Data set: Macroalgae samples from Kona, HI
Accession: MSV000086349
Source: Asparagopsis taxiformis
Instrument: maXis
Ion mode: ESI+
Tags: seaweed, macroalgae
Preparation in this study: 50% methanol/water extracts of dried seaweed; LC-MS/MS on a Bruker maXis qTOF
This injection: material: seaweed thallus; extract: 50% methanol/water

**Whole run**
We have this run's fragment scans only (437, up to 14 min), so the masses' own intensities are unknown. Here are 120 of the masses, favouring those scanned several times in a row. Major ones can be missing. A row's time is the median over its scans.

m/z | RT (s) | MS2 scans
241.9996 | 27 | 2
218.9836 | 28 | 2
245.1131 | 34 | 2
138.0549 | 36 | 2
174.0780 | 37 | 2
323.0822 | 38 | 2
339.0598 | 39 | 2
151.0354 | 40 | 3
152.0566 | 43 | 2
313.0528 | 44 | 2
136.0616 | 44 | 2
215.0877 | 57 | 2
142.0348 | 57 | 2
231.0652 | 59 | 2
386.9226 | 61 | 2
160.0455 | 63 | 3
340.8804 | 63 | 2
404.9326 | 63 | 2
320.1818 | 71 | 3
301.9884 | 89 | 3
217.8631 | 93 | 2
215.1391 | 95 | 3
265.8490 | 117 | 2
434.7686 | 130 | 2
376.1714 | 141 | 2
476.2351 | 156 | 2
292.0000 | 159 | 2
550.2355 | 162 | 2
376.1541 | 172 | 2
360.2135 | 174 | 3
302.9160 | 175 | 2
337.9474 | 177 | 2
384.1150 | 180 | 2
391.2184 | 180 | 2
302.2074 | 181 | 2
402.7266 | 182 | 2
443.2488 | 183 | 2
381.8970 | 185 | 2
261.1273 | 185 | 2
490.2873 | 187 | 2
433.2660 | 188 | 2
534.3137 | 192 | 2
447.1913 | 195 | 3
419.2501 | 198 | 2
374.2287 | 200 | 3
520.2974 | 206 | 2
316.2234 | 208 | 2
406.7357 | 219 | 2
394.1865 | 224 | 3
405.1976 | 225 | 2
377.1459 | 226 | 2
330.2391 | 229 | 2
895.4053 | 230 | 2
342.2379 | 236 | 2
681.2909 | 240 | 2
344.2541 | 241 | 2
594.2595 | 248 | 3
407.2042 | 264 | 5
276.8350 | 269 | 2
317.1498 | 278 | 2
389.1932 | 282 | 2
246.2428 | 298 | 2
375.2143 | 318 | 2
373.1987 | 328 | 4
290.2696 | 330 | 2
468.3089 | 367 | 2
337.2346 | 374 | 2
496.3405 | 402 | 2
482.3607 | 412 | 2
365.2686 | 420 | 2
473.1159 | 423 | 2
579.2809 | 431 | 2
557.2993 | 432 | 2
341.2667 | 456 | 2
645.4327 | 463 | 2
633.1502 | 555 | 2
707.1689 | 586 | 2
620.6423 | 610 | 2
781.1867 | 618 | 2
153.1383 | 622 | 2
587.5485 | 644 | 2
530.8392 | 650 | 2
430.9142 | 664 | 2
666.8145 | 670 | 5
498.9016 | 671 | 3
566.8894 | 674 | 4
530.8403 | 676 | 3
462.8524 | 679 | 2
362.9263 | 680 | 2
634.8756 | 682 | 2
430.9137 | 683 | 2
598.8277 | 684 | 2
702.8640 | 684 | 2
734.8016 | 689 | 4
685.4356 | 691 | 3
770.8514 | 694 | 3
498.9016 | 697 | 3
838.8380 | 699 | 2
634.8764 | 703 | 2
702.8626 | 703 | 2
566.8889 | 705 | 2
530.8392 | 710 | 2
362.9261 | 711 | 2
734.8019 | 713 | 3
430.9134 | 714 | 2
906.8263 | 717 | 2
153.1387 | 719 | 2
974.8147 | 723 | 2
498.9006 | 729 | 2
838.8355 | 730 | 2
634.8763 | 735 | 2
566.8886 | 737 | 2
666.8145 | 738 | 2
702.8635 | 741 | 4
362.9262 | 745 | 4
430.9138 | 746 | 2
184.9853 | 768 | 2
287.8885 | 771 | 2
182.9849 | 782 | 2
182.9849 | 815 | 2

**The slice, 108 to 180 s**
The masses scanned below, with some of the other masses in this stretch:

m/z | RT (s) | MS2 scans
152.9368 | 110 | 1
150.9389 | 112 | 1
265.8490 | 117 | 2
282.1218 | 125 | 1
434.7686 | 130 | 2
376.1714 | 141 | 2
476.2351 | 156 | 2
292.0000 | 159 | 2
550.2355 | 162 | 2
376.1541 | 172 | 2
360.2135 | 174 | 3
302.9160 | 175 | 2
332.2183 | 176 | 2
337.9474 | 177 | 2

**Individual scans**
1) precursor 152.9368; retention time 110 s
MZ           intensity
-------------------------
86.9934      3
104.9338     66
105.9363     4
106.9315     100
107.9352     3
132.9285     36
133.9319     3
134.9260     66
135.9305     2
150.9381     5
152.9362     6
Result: Reads as inorganic or metal-containing ion. (p = 0.65)

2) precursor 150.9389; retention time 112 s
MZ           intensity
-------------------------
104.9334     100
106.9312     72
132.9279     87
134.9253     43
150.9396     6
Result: Ion C3H4BrO2+, likely [M+H]+ of C3H3BrO2; structure open. (p = 0.85).
Ranked candidates for C3H3BrO2 [M+H]+:
  27% 3-bromo-2E-acrylic acid, O=C(O)C=CBr
  73% not listed
Peaks:
  104.9334 = C2H2Br+ (loss of CH2O2)
  132.9279 = C3H2BrO+ (loss of H2O)
  150.9396 = C3H4BrO2+ precursor

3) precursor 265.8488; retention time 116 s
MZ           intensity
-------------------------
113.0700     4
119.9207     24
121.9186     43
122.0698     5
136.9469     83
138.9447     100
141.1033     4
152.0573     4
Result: Reads as inorganic or metal-containing ion. (p = 0.80)

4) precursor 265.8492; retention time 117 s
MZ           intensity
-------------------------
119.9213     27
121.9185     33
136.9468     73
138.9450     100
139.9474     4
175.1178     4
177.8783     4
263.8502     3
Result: Reads as inorganic or metal-containing ion. (p = 0.80)

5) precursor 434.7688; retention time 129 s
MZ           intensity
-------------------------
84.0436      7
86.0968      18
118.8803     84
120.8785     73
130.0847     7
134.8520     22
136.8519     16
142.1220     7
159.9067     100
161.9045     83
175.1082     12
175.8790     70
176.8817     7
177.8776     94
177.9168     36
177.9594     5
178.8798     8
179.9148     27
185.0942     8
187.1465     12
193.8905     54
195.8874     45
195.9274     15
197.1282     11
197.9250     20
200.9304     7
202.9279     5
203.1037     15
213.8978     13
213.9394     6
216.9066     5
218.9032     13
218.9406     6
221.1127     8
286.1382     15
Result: Reads as inorganic or metal-containing ion. (p = 0.80)

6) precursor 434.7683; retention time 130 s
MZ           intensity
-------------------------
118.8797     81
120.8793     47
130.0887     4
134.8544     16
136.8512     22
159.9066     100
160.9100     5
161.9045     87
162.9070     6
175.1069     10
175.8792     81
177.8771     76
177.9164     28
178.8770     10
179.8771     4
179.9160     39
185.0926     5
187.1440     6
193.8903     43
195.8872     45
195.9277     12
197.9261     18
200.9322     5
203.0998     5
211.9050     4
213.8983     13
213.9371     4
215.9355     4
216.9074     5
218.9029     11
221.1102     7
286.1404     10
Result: Reads as inorganic or metal-containing ion. (p = 0.80)

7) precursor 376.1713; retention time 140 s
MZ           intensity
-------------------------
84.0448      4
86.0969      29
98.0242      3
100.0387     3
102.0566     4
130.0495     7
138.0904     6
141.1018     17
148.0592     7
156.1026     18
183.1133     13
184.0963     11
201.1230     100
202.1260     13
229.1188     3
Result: Ion C15H26N3O8+, likely [M+H]+ of C15H25N3O8; structure open. (p = 0.98). Class: Polypeptides.
Ranked candidates for C15H25N3O8 [M+H]+:
  15% Asp-Ile-Glu, CCC(C)C(NC(=O)C(N)CC(=O)O)C(=O)NC(CCC(=O)O)C(=O)O
  4% Asp-Leu-Glu, CC(C)CC(NC(=O)C(N)CC(=O)O)C(=O)NC(CCC(=O)O)C(=O)O
  81% not listed
Peaks:
  86.0969 = C5H12N+
  130.0495 = C5H8NO3+
  141.1018 = C7H13N2O+
  156.1026 = C8H14NO2+
  183.1133 = C9H15N2O2+ (loss of C6H11NO6)
  184.0963 = C9H14NO3+ (loss of C6H12N2O5)
  201.1230 = C9H17N2O3+ (loss of C6H9NO5)

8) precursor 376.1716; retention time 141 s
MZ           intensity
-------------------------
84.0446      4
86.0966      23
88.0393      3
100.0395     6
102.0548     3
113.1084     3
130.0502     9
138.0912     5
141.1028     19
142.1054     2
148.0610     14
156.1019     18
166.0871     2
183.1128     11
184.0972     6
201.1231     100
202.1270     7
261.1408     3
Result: Ion C15H26N3O8+, likely [M+H]+ of C15H25N3O8; structure open. (p = 0.98).
Ranked candidates for C15H25N3O8 [M+H]+:
  15% Asp-Ile-Glu, CCC(C)C(NC(=O)C(N)CC(=O)O)C(=O)NC(CCC(=O)O)C(=O)O
  4% Asp-Leu-Glu, CC(C)CC(NC(=O)C(N)CC(=O)O)C(=O)NC(CCC(=O)O)C(=O)O
  81% not listed
Peaks:
  86.0966 = C5H12N+
  100.0395 = C4H6NO2+
  130.0502 = C5H8NO3+
  138.0912 = C8H12NO+
  141.1028 = C7H13N2O+
  148.0610 = C5H10NO4+
  156.1019 = C8H14NO2+
  183.1128 = C9H15N2O2+ (loss of C6H11NO6)
  184.0972 = C9H14NO3+ (loss of C6H12N2O5)
  201.1231 = C9H17N2O3+ (loss of C6H9NO5)

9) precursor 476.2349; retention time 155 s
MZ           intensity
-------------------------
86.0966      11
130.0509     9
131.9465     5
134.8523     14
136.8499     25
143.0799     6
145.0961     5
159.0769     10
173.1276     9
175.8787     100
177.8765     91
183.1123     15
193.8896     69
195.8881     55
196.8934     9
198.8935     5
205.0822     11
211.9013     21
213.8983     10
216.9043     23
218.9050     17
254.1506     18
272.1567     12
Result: By mass alone: 159.0769 C6H11N2O3+, 86.0966 C5H12N+.

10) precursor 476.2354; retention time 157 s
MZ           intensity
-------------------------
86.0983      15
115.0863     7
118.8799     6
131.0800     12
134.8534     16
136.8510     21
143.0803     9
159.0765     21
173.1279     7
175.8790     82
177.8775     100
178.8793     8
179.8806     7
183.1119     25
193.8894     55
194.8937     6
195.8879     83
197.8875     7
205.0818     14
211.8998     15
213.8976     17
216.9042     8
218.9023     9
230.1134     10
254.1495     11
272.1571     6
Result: By mass alone: 159.0765 C6H11N2O3+, 115.0863 C5H11N2O+.

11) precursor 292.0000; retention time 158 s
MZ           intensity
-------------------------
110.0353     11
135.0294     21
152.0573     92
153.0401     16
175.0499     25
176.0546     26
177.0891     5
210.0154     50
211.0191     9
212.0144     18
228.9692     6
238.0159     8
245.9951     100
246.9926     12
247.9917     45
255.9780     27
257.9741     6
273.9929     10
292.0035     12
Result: Precursor loses CH2O2 to 245.9951. By mass alone: 110.0353 C4H4N3O+. Ranked ion formulas (unconfirmed): C6H8N5O5P2+ 0.12.

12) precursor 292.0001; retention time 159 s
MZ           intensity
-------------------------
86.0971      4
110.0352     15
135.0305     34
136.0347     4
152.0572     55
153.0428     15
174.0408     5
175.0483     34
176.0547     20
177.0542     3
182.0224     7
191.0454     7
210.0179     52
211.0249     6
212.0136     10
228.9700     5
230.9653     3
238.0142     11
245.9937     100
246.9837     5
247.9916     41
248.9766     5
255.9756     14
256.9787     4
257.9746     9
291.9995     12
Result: By mass alone: 135.0305 C5H3N4O+, 110.0352 C4H4N3O+.

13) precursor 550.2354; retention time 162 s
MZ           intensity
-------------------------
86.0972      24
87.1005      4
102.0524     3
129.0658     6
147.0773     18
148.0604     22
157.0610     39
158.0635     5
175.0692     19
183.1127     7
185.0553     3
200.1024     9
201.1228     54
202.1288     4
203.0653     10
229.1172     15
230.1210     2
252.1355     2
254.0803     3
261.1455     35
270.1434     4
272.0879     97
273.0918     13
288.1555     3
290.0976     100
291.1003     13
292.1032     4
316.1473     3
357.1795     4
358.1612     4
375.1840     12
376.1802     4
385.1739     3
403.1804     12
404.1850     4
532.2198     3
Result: Ion C21H36N5O12+, likely [M+H]+ of C21H35N5O12; structure open. (p = 0.99). Class: Polypeptides.
Peaks:
  86.0972 = C5H12N+
  129.0658 = C5H9N2O2+
  147.0773 = C5H11N2O3+
  148.0604 = C5H10NO4+
  157.0610 = C6H9N2O3+
  183.1127 = C9H15N2O2+
  200.1024 = C8H14N3O3+
  201.1228 = C9H17N2O3+
  229.1172 = C8H15N5O3+•
  261.1455 = C11H21N2O5+
  272.0879 = C10H14N3O6+

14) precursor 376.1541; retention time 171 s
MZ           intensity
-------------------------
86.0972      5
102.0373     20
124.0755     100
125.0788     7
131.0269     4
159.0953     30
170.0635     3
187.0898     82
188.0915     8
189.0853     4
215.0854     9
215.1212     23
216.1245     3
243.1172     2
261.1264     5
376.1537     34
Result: By mass alone: 86.0972 C5H12N+. Ranked ion formulas (unconfirmed): C15H26N3O6S+ 0.36.

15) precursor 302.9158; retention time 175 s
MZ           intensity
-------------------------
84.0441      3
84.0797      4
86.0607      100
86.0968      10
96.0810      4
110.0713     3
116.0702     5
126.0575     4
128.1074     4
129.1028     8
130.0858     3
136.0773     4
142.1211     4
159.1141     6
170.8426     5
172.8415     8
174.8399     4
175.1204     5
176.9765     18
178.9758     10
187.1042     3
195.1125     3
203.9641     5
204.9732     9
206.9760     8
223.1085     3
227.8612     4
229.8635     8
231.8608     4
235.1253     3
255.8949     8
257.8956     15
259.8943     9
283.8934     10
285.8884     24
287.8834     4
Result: Precursor loses CH3NO to 257.8956. By mass alone: 86.0968 C5H12N+, 86.0607 C4H8NO+.

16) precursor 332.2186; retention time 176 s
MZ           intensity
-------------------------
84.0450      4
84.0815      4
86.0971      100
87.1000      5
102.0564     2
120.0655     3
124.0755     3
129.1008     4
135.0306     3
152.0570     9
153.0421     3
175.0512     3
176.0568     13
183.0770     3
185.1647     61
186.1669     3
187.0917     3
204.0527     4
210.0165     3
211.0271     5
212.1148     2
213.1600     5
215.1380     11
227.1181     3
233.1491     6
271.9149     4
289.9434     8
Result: Ion C15H30N3O5+, likely [M+H]+ of C15H29N3O5; structure open. (p = 0.94).
Ranked candidates for C15H29N3O5 [M+H]+:
  9% Leu-Val-Thr, CC(C)CC(N)C(=O)NC(C(=O)NC(C(=O)O)C(C)O)C(C)C
  5% Val-Leu-Thr, CC(C)CC(NC(=O)C(N)C(C)C)C(=O)NC(C(=O)O)C(C)O
  4% Ile-Val-Thr, CCC(C)C(N)C(=O)NC(C(=O)NC(C(=O)O)C(C)O)C(C)C
  82% not listed
Peaks:
  86.0971 = C5H12N+
  185.1647 = C10H21N2O+ (loss of C5H9NO4)
  213.1600 = C11H21N2O2+ (loss of C4H9NO3)
  233.1491 = C10H21N2O4+ (loss of C5H9NO)

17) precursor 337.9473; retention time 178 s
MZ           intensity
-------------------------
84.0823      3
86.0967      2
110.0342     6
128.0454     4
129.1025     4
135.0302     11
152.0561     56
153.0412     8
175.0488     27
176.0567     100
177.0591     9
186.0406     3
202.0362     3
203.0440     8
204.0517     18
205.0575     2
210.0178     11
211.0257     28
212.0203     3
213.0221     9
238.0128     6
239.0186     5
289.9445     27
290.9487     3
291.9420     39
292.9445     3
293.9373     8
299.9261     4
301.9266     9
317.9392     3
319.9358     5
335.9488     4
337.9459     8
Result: Precursor loses CH2O2 to 291.9420, CH4S to 289.9445. By mass alone: 135.0302 C5H3N4O+.

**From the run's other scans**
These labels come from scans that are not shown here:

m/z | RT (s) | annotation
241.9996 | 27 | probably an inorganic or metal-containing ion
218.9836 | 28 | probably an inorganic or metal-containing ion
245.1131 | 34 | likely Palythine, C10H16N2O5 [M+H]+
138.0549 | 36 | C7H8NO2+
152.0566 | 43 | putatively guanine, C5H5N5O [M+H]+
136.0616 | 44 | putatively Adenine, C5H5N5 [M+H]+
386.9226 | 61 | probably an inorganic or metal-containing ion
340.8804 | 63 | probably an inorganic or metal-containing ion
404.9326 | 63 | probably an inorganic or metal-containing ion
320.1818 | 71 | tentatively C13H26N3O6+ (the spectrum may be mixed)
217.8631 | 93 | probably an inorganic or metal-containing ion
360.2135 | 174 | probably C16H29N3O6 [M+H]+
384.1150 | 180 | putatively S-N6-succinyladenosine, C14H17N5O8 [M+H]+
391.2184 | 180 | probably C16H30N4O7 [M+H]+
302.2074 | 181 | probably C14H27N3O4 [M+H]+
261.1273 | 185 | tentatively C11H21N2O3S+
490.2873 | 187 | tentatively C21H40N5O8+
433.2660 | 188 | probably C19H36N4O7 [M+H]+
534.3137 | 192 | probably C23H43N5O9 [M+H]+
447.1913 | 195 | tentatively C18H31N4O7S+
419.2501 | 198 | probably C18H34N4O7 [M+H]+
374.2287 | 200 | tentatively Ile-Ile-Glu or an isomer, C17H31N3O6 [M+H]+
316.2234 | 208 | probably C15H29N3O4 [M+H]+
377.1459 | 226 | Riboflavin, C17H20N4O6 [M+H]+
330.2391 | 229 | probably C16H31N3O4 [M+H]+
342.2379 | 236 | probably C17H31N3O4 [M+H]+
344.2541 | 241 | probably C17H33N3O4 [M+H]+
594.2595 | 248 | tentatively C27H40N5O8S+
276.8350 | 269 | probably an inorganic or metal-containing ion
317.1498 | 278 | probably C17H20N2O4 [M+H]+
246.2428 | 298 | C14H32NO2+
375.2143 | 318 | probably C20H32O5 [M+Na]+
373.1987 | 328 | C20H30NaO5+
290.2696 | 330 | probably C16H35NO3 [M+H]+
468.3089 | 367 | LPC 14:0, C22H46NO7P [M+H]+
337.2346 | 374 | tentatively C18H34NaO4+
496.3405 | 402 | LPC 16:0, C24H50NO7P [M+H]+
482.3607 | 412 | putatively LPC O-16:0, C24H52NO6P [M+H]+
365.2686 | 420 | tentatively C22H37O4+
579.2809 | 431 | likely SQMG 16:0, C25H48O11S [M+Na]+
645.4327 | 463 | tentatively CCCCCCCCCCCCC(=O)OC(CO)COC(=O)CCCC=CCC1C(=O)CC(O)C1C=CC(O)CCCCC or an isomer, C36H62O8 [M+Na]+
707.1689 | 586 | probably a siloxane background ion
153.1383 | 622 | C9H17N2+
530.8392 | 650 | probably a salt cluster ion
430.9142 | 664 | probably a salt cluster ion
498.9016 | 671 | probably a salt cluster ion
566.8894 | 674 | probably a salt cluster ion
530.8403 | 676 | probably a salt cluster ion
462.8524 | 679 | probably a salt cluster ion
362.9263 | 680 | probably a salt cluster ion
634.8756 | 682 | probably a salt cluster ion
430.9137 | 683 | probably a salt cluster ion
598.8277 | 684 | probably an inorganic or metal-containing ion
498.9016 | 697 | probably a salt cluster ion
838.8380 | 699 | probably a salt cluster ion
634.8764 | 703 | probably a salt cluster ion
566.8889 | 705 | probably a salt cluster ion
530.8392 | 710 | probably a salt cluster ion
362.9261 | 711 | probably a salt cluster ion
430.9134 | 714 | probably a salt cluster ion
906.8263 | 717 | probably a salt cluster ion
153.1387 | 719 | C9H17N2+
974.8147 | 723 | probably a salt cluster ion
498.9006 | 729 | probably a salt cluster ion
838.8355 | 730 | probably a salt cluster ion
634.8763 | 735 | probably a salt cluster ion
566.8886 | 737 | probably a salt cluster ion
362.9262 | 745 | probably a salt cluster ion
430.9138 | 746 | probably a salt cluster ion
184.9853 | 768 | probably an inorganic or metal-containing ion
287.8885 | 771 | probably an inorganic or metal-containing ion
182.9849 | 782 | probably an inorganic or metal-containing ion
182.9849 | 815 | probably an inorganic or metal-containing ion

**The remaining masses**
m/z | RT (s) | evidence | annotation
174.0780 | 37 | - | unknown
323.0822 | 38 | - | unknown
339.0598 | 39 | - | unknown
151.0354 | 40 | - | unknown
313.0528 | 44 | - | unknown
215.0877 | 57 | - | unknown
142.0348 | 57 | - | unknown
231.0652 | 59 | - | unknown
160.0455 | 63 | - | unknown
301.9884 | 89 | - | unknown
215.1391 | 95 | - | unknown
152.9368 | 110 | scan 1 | probably an inorganic or metal-containing ion
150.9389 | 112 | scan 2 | probably C3H3BrO2 [M+H]+
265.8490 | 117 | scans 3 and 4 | probably an inorganic or metal-containing ion
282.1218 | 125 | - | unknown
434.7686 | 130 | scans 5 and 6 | probably an inorganic or metal-containing ion
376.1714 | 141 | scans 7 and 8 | probably C15H25N3O8 [M+H]+
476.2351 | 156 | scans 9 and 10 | unknown
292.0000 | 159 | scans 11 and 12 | unknown
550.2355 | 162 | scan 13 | probably C21H35N5O12 [M+H]+
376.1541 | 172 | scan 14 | unknown
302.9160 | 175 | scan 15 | unknown
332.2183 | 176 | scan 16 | probably C15H29N3O5 [M+H]+
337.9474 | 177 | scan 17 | unknown
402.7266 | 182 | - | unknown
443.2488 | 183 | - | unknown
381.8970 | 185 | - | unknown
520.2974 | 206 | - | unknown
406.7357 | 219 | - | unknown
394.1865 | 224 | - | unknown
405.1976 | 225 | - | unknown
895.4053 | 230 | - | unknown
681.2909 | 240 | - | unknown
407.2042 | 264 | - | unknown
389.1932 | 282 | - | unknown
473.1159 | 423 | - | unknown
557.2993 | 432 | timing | probably [M+H]+ of the molecule that gives 579.2809 (likely SQMG 16:0)
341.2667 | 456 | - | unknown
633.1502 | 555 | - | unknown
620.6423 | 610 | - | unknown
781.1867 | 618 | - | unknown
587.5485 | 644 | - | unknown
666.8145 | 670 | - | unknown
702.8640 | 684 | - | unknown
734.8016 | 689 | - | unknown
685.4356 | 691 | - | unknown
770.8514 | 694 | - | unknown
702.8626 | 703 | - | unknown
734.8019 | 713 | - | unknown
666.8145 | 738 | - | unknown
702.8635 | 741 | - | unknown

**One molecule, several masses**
- At 431 s, 2 masses probably come from one molecule, likely SQMG 16:0 (C25H48O11S): 579.2809 [M+Na]+ and 557.2993 [M+H]+.